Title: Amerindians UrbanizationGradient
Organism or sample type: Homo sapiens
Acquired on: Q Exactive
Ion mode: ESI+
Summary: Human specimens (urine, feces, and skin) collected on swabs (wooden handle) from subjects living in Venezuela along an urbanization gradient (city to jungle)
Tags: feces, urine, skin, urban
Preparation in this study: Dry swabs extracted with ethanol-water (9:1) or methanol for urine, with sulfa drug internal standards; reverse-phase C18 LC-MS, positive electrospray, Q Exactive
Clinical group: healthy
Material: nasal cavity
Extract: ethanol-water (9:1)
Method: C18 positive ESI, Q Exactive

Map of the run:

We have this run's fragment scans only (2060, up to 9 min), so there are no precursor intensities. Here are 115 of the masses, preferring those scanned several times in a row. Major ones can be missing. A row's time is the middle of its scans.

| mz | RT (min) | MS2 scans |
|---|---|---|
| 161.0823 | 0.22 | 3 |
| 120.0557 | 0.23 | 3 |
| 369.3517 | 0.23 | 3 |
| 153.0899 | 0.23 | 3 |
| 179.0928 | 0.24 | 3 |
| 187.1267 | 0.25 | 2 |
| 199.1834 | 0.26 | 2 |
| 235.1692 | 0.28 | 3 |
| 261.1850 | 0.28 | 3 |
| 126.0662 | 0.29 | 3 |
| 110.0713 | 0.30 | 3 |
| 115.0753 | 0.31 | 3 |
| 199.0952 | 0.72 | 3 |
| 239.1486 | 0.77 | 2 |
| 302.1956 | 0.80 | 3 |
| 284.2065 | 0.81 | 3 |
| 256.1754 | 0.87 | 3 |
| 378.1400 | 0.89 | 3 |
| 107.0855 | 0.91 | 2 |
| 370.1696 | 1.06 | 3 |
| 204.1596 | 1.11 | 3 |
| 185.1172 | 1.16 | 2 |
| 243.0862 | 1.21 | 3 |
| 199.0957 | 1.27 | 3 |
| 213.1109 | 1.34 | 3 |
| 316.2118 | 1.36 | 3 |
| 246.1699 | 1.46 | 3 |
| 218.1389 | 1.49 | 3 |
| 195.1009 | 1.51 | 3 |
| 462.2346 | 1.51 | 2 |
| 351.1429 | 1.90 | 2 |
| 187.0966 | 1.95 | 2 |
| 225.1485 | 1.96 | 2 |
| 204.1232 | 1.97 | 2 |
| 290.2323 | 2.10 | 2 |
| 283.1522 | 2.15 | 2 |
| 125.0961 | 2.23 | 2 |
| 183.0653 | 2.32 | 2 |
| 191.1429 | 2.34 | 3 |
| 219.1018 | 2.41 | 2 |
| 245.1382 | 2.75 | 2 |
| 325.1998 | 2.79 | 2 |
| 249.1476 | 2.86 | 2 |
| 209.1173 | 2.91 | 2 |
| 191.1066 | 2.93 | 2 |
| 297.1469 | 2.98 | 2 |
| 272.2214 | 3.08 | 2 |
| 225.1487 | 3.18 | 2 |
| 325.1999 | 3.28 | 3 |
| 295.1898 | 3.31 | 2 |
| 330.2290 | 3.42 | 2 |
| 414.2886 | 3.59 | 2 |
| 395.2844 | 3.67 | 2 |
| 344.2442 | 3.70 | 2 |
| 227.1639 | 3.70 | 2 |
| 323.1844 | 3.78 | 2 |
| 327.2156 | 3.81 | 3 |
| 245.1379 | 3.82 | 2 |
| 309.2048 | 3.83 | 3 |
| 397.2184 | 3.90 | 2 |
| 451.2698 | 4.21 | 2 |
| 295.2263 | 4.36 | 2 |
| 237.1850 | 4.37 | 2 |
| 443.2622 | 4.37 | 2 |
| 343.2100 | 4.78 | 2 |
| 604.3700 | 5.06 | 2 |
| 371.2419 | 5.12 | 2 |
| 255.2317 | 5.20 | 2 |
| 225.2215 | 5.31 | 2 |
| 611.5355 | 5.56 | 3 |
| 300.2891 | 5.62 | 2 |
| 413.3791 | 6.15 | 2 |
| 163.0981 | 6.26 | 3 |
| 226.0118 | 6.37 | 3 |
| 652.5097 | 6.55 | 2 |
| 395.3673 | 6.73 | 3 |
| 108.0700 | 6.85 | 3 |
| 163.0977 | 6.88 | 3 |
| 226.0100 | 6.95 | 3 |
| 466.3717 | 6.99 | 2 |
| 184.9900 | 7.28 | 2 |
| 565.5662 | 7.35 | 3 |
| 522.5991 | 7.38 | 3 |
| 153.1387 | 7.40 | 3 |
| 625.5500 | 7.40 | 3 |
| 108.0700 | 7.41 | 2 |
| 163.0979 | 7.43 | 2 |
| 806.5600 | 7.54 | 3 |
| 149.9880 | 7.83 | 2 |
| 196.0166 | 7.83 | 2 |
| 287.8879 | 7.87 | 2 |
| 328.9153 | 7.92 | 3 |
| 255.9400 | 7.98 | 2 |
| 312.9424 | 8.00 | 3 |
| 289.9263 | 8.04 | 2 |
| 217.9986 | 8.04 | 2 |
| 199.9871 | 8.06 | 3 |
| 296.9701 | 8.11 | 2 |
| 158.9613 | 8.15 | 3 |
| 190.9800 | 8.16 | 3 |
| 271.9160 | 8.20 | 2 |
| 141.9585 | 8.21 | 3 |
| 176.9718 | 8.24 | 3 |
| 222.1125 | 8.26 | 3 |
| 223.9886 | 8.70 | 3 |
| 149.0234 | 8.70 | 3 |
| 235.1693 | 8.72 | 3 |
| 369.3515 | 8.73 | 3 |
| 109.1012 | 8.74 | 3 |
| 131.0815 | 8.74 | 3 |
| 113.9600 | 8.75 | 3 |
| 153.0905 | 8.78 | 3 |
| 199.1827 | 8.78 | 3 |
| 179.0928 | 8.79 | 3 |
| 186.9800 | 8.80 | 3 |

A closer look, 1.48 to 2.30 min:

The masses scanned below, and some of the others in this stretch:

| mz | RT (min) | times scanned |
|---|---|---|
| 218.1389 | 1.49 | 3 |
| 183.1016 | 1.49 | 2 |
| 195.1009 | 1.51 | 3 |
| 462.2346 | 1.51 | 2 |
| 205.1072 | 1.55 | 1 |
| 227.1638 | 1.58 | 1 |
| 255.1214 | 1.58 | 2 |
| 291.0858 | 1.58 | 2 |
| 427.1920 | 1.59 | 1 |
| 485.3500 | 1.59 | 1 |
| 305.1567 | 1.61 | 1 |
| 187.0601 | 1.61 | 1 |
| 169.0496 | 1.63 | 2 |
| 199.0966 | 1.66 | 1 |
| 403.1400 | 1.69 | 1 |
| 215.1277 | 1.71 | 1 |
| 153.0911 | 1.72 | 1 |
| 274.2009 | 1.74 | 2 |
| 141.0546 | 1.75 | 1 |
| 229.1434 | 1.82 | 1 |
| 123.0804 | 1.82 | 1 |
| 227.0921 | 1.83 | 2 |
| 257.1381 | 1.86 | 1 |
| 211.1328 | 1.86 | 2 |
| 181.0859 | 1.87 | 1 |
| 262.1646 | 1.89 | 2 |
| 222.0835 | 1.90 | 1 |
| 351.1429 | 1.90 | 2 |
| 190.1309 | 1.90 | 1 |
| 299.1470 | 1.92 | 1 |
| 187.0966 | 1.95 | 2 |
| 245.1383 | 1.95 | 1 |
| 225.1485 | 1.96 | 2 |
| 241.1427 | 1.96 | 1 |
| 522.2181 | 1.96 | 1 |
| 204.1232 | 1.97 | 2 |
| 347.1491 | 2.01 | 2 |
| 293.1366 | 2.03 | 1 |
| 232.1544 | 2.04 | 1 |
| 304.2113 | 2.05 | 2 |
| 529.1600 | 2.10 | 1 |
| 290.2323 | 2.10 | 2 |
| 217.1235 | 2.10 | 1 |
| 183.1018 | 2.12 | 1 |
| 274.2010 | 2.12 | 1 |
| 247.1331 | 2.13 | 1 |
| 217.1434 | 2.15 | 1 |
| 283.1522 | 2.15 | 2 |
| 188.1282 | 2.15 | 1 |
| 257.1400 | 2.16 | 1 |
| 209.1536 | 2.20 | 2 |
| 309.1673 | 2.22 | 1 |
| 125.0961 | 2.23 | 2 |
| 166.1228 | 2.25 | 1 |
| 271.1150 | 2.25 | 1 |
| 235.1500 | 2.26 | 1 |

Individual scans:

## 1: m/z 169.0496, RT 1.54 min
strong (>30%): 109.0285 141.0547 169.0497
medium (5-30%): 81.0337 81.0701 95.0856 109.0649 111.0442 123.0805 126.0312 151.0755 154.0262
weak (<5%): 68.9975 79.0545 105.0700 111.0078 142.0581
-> Composition C8H9O4+; not identified further.
Peak assignments: m/z 169.0497 precursor; m/z 141.0547 C7H9O3+ (CO lost); m/z 126.0312 C6H6O3+•; m/z 111.0442 C6H7O2+ (C2H2O2 lost); m/z 109.0285 C6H5O2+ (C2H4O2 lost); m/z 81.0701 C6H9+ (C2O4 lost); m/z 81.0337 C5H5O+ (C3H4O3 lost)

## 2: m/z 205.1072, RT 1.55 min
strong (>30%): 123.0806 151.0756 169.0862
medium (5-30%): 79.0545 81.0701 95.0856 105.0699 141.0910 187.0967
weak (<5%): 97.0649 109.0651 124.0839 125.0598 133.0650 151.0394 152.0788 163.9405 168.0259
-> Likely formula C9H16O5 ([M+H]+, ion C9H17O5+).
Peak assignments: m/z 187.0967 C9H15O4+ (H2O lost); m/z 169.0862 C9H13O3+ (2 H2O lost); m/z 151.0756 C9H11O2+ (3 H2O lost); m/z 141.0910 C8H13O2+ (CH2O2 + H2O lost); m/z 105.0699 C8H9+; m/z 95.0856 C7H11+ (C2H6O5 lost); m/z 81.0701 C6H9+ (C3H8O5 lost); m/z 79.0545 C6H7+

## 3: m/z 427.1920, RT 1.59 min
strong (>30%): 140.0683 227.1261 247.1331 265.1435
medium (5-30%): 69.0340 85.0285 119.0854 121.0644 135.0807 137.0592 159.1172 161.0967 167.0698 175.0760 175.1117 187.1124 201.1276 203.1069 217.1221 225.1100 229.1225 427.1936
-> Small ions: 159.1172 C12H15+, 119.0854 C9H11+, 85.0285 C4H5O2+, 69.0340 C4H5O+.

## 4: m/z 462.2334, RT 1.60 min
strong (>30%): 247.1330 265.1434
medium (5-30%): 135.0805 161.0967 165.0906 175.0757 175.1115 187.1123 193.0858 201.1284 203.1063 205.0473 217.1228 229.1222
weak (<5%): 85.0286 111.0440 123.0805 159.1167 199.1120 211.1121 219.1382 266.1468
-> Likely formula C21H32O10 ([M+NH4]+, ion C21H36NO10+).
Peak assignments: m/z 265.1434 C15H21O4+ (C6H15NO6 lost); m/z 247.1330 C15H19O3+; m/z 229.1222 C15H17O2+; m/z 217.1228 C14H17O2+; m/z 203.1063 C13H15O2+; m/z 201.1284 C14H17O+; m/z 199.1120 C14H15O+; m/z 193.0858 C11H13O3+; m/z 187.1123 C13H15O+; m/z 175.1115 C12H15O+; m/z 175.0757 C11H11O2+; m/z 165.0906 C10H13O2+; m/z 161.0967 C11H13O+; m/z 135.0805 C9H11O+
Chance of each structure for C21H32O10 [M+NH4]+: dihydrophaseic acid 4-O-glucoside, CC(C=CC1(O)C2(C)COC1(C)CC(OC1OC(CO)C(O)C(O)C1O)C2)=CC(=O)O: 0.28; CC1C2(OC3OC(CO)C(O)C(O)C3O)CC34CC(=O)OC3(CC(O)C4C)C1(C)CO2: 0.05; other: 0.67

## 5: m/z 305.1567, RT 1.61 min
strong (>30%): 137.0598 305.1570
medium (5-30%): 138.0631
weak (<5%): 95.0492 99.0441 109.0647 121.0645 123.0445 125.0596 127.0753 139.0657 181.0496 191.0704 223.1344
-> Likely Hexaethylene glycol, OCCOCCOCCOCCOCCOCCO (C12H26O7, [M+Na]+). Another ion of the same compound would help confirm this.
Peak assignments: m/z 305.1570 precursor; m/z 137.0598 C8H9O2+

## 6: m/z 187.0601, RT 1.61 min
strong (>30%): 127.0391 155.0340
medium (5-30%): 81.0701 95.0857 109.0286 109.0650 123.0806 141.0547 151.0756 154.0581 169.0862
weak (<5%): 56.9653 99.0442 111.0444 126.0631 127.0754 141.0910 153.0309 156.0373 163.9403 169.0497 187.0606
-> Likely formula C8H10O5 ([M+H]+, ion C8H11O5+).
Peak assignments: m/z 187.0606 precursor; m/z 169.0497 C8H9O4+ (H2O lost); m/z 155.0340 C7H7O4+ (CH4O lost); m/z 141.0547 C7H9O3+ (CH2O2 lost); m/z 127.0391 C6H7O3+ (C2H4O2 lost); m/z 111.0444 C6H7O2+ (C2H4O3 lost); m/z 109.0650 C7H9O+ (CH2O4 lost); m/z 109.0286 C6H5O2+ (C2H6O3 lost); m/z 81.0701 C6H9+ (C2H2O5 lost)
Chance of each structure for C8H10O5 [M+H]+: 5,6-dimethoxybenzene-1,2,4-triol, COc1c(O)cc(O)c(O)c1OC: 0.08; 3,6-dimethoxybenzene-1,2,4-triol, COc1cc(O)c(OC)c(O)c1O (in silico): 0.07; 2,4-dimethoxybenzene-1,3,5-triol, COc1c(O)cc(O)c(OC)c1O: 0.04; 4R-Talactone B, COC(=O)CC1=C(O)C(=O)OC1C: 0.04; other: 0.77

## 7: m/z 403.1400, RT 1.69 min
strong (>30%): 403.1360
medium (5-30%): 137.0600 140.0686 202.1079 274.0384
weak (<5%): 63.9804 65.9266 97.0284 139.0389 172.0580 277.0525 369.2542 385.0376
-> Candidate ion formulas, none certain: C22H19N4O4+, score 0.11.

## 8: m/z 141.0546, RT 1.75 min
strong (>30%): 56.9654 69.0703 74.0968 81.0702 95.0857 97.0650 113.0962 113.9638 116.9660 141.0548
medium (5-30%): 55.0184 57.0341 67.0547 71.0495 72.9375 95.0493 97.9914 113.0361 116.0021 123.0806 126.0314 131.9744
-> Composition C7H9O3+; not identified further. May be an in-source fragment.

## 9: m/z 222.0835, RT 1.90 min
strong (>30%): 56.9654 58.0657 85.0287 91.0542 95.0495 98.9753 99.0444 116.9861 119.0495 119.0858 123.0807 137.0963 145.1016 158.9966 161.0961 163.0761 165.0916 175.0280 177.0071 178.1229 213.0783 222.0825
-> Small ions: 145.1016 C11H13+, 99.0444 C5H7O2+, 95.0495 C6H7O+, 85.0287 C4H5O2+, 58.0657 C3H8N+.

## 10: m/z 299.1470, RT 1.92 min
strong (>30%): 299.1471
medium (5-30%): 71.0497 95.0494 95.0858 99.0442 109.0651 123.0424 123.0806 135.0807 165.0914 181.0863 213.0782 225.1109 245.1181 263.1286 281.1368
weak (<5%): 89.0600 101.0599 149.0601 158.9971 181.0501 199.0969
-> Tentative composition C13H24NaO6+.
Peak assignments: m/z 299.1471 precursor; m/z 281.1368 C13H22NaO5+ (H2O lost); m/z 199.0969 C10H15O4+; m/z 181.0863 C10H13O3+; m/z 165.0914 C10H13O2+; m/z 149.0601 C9H9O2+; m/z 135.0807 C9H11O+; m/z 123.0424 C5H8NaO2+ (C8H16O4 lost); m/z 109.0651 C7H9O+; m/z 101.0599 C5H9O2+ (C8H15NaO4 lost); m/z 99.0442 C5H7O2+; m/z 95.0858 C7H11+; m/z 95.0494 C6H7O+; m/z 89.0600 C4H9O2+; m/z 71.0497 C4H7O+

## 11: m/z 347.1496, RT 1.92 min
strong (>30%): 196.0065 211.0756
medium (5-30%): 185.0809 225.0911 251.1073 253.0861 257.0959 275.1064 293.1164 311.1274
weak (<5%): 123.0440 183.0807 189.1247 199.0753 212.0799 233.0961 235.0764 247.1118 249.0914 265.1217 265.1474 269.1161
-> [M+H]+ of C19H22O6; a weak lead is Oc1ccc2cc1-c1cc(ccc1O)CC(O)C(O)CC(O)C(O)C2 or something close to it.
Peak assignments: m/z 311.1274 C19H19O4+ (2 H2O lost); m/z 293.1164 C19H17O3+ (3 H2O lost); m/z 275.1064 C19H15O2+; m/z 257.0959 C19H13O+; m/z 253.0861 C16H13O3+; m/z 251.1073 C17H15O2+; m/z 225.0911 C15H13O2+ (C4H10O4 lost); m/z 211.0756 C14H11O2+ (C5H12O4 lost); m/z 185.0809 C9H13O4+ (C10H10O2 lost)
Chance of each structure for C19H22O6 [M+H]+: Oc1ccc2cc1-c1cc(ccc1O)CC(O)C(O)CC(O)C(O)C2: 0.35; Oc1ccc2cc1-c1cc(ccc1O)CC(O)C(O)C(O)CC(O)C2: 0.11; other: 0.54

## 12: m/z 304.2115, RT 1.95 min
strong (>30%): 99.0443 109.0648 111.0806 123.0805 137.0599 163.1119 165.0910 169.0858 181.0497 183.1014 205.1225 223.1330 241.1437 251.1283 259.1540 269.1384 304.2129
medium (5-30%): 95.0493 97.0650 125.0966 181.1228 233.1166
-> Composition C15H30NO5+; not identified further. A better scan would help confirm this.
Peak assignments: m/z 304.2129 precursor; m/z 259.1540 C13H23O5+ (C2H7N lost); m/z 241.1437 C13H21O4+; m/z 223.1330 C13H19O3+; m/z 205.1225 C13H17O2+; m/z 165.0910 C10H13O2+; m/z 163.1119 C11H15O+; m/z 137.0599 C8H9O2+; m/z 111.0806 C7H11O+ (C8H19NO4 lost); m/z 109.0648 C7H9O+; m/z 99.0443 C5H7O2+; m/z 97.0650 C6H9O+; m/z 95.0493 C6H7O+

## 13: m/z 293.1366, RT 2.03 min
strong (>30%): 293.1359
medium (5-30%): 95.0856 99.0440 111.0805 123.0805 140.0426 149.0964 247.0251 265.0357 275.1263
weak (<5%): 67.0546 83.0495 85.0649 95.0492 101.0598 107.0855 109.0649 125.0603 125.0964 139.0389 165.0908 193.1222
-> Likely formula C14H22O5 ([M+Na]+, ion C14H22NaO5+). A better scan would help confirm this.
Peak assignments: m/z 293.1359 precursor; m/z 275.1263 C14H20NaO4+ (H2O lost); m/z 193.1222 C12H17O2+ (C2H5NaO3 lost); m/z 165.0908 C10H13O2+ (C4H9NaO3 lost); m/z 149.0964 C10H13O+ (C4H9NaO4 lost); m/z 139.0389 C7H7O3+ (C7H15NaO2 lost); m/z 125.0603 C7H9O2+ (C7H13NaO3 lost); m/z 111.0805 C7H11O+ (C7H11NaO4 lost); m/z 109.0649 C7H9O+ (C7H13NaO4 lost); m/z 107.0855 C8H11+ (C6H11NaO5 lost); m/z 101.0598 C5H9O2+ (C9H13NaO3 lost); m/z 99.0440 C5H7O2+ (C9H15NaO3 lost); m/z 95.0856 C7H11+ (C7H11NaO5 lost); m/z 95.0492 C6H7O+ (C8H15NaO4 lost); m/z 85.0649 C5H9O+; m/z 83.0495 C5H7O+; m/z 67.0546 C5H7+

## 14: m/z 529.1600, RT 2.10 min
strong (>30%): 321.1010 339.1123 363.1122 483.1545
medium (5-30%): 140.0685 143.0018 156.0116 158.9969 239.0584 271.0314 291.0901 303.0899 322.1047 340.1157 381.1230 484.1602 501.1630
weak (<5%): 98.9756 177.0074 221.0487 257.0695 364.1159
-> Precursor loses CH2O2 to 483.1545. Candidate ion formulas, none certain: C20H35O12P2+, score 0.10.

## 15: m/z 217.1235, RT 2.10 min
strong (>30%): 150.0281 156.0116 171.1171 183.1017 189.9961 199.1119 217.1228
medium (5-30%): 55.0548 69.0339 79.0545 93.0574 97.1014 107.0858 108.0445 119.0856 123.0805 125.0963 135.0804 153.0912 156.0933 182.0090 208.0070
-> Composition C14H17O2+; not identified further. A better scan would help confirm this.
Peak assignments: m/z 217.1228 precursor; m/z 199.1119 C14H15O+ (H2O lost); m/z 171.1171 C13H15+ (CH2O2 lost); m/z 156.0933 C12H12+•; m/z 153.0912 C9H13O2+ (C5H4 lost); m/z 135.0804 C9H11O+ (C5H6O lost); m/z 119.0856 C9H11+ (C5H6O2 lost); m/z 107.0858 C8H11+ (C6H6O2 lost); m/z 97.1014 C7H13+ (C7H4O2 lost); m/z 79.0545 C6H7+ (C8H10O2 lost); m/z 69.0339 C4H5O+ (C10H12O lost); m/z 55.0548 C4H7+ (C10H10O2 lost)

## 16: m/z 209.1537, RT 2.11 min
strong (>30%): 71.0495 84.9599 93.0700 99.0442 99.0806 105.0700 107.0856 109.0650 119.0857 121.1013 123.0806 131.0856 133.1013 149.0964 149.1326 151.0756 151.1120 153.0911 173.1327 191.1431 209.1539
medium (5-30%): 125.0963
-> Likely formula C13H20O2 ([M+H]+, ion C13H21O2+).
Peak assignments: m/z 209.1539 precursor; m/z 191.1431 C13H19O+ (H2O lost); m/z 173.1327 C13H17+ (2 H2O lost); m/z 153.0911 C9H13O2+ (C4H8 lost); m/z 151.1120 C10H15O+ (C3H6O lost); m/z 151.0756 C9H11O2+ (C4H10 lost); m/z 149.1326 C11H17+ (C2H4O2 lost); m/z 149.0964 C10H13O+ (C3H8O lost); m/z 131.0856 C10H11+; m/z 119.0857 C9H11+ (C4H10O2 lost); m/z 109.0650 C7H9O+ (C6H12O lost); m/z 107.0856 C8H11+ (C5H10O2 lost); m/z 105.0700 C8H9+ (C5H12O2 lost); m/z 99.0806 C6H11O+ (C7H10O lost); m/z 99.0442 C5H7O2+ (C8H14 lost); m/z 93.0700 C7H9+ (C6H12O2 lost); m/z 71.0495 C4H7O+ (C9H14O lost)
Chance of each structure for C13H20O2 [M+H]+: CC(=O)C=CC12OC1(C)CCCC2(C)C: 0.09; 3,5,5-trimethyl-4-(3-oxobutyl)cyclohex-2-en-1-one, CC(=O)CCC1C(C)=CC(=O)CC1(C)C: 0.09; other: 0.82

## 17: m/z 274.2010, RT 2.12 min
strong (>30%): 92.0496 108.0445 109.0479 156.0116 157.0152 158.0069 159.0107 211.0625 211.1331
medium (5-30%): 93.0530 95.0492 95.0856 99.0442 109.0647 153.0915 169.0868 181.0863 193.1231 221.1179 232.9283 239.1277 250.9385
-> Tentative composition C14H28NO4+. A better scan would help confirm this. Some main peaks are unassigned, so the spectrum may be mixed.

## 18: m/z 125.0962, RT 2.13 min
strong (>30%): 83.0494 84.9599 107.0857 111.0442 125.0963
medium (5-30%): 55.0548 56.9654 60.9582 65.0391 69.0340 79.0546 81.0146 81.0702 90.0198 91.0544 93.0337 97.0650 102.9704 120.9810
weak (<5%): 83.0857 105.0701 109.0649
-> Composition C8H13O+; not identified further. May be an in-source fragment. Some main peaks are unassigned, so the spectrum may be mixed.

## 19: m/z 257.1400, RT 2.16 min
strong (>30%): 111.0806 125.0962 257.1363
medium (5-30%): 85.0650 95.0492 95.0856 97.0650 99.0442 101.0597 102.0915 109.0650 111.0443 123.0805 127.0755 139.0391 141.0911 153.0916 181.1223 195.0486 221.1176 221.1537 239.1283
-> Candidate ion formulas, none certain: C14H17N4O+, score 0.53. Top candidate: [M+H]+ of C14H16N4O. If C14H17N4O+: assigned product ions: 239.1283 C14H15N4+, 111.0806 C7H11O+, 109.0650 C7H9O+, 102.0915 C5H12NO+, 97.0650 C6H9O+, 95.0856 C7H11+, 95.0492 C6H7O+, 85.0650 C5H9O+.

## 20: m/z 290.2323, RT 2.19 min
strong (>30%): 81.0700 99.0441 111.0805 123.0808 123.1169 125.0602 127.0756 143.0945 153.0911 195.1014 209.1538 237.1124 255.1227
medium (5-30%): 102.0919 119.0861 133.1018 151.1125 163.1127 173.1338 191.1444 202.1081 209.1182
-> Tentative composition C15H32NO4+.
Peak assignments: m/z 209.1538 C13H21O2+; m/z 191.1444 C13H19O+; m/z 153.0911 C9H13O2+; m/z 151.1125 C10H15O+; m/z 127.0756 C7H11O2+; m/z 125.0602 C7H9O2+; m/z 123.1169 C9H15+; m/z 119.0861 C9H11+; m/z 111.0805 C7H11O+; m/z 99.0441 C5H7O2+; m/z 81.0700 C6H9+

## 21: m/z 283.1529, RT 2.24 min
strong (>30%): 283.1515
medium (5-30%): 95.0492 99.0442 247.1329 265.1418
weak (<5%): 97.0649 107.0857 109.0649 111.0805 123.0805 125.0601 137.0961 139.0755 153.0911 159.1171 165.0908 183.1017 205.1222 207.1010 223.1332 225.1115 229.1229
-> Precursor loses H2O to 265.1418, 2 H2O to 247.1329, C2H4O2 to 223.1332, C6H10O4 to 137.0961. Small ions: 159.1171 C12H15+, 125.0601 C7H9O2+, 107.0857 C8H11+.

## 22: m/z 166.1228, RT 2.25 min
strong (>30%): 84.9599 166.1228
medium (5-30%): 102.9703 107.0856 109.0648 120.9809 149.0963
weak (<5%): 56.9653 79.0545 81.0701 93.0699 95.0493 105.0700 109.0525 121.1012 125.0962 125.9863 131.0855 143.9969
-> Composition C10H16NO+; not identified further.

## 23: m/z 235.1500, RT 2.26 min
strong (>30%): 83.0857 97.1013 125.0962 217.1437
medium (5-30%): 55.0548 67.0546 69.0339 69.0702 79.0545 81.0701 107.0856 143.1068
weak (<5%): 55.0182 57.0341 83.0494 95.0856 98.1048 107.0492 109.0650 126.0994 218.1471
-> Small ions: 107.0856 C8H11+, 97.1013 C7H13+, 83.0857 C6H11+, 81.0701 C6H9+, 79.0545 C6H7+, 69.0702 C5H9+, 67.0546 C5H7+, 55.0548 C4H7+.

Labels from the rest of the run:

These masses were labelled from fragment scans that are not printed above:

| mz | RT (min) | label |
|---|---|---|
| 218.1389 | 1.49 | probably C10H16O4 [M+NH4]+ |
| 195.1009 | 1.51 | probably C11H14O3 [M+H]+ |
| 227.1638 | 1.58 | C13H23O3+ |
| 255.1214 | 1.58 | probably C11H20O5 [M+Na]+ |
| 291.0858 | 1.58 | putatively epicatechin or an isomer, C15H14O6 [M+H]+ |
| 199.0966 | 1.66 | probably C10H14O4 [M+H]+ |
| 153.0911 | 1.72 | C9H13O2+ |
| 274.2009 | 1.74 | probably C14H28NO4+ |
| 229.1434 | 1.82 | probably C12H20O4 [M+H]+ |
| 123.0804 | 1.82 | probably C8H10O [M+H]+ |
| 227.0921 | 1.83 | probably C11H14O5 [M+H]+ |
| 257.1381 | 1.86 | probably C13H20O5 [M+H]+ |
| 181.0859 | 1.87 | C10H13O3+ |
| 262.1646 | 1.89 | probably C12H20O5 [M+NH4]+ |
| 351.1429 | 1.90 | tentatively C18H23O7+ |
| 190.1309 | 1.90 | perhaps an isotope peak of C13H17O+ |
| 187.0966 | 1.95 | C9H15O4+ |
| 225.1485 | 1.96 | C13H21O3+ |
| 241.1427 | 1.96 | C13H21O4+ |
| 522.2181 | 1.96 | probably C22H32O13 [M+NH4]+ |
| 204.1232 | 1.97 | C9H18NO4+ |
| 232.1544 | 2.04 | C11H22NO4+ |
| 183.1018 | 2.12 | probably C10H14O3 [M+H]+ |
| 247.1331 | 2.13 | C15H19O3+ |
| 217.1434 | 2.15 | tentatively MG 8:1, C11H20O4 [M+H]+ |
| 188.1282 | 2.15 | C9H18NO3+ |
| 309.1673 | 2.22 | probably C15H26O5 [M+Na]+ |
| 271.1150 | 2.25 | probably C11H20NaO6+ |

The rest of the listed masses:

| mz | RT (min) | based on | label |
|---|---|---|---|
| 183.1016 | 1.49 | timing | probably [M+H-H2O]+ of the molecule that gives 218.1389 (C10H16O4) |
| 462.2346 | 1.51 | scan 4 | probably C21H32O10 [M+NH4]+ |
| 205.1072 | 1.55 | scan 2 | probably C9H16O5 [M+H]+ |
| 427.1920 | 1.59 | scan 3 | unlabelled |
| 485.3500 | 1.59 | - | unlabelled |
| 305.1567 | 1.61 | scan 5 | likely Hexaethylene glycol, C12H26O7 [M+Na]+, usually a lab contaminant |
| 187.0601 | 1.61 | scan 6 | probably C8H10O5 [M+H]+ |
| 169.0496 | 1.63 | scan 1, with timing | probably [M+H-H2O]+ of the molecule that gives 187.0601 (C8H10O5) |
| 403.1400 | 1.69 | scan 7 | unlabelled |
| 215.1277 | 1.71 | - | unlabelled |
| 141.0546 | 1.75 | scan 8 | probably C7H9O3+ |
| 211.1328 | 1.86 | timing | probably [M+H-H2O]+ of the molecule that gives 229.1434 (C12H20O4) |
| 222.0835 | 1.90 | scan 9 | unlabelled |
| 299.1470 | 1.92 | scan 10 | tentatively C13H24NaO6+ |
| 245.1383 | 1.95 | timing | probably [M+H]+ of the molecule that gives 262.1646 (C12H20O5) |
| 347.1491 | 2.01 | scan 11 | tentatively Oc1ccc2cc1-c1cc(ccc1O)CC(O)C(O)CC(O)C(O)C2 or an isomer, C19H22O6 [M+H]+ |
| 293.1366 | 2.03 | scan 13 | probably C14H22O5 [M+Na]+ |
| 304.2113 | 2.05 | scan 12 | probably C15H30NO5+ |
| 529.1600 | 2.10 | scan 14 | unlabelled |
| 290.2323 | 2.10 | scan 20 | tentatively C15H32NO4+ |
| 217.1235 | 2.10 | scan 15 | probably C14H17O2+ |
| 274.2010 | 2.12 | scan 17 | tentatively C14H28NO4+ (the spectrum may be mixed) |
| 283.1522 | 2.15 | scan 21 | unlabelled |
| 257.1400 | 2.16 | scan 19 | unlabelled |
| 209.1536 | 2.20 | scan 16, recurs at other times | probably C13H20O2 [M+H]+ (perhaps background, or a peak's tail) |
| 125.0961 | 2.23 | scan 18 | probably C8H13O+ (the spectrum may be mixed) |
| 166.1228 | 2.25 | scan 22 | probably C10H16NO+ |
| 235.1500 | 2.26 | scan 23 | unlabelled |

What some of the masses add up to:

- At 1.49 min, 2 masses probably come from one molecule, C10H16O4: 218.1389 [M+NH4]+ and 183.1016 [M+H-H2O]+.
- At 1.61 min, 2 masses probably come from one molecule, C8H10O5: 187.0601 [M+H]+ and 169.0496 [M+H-H2O]+.
- At 1.82 min, 2 masses probably come from one molecule, C12H20O4: 229.1434 [M+H]+ and 211.1328 [M+H-H2O]+.
- At 1.89 min, 2 masses probably come from one molecule, C12H20O5: 262.1646 [M+NH4]+ and 245.1383 [M+H]+.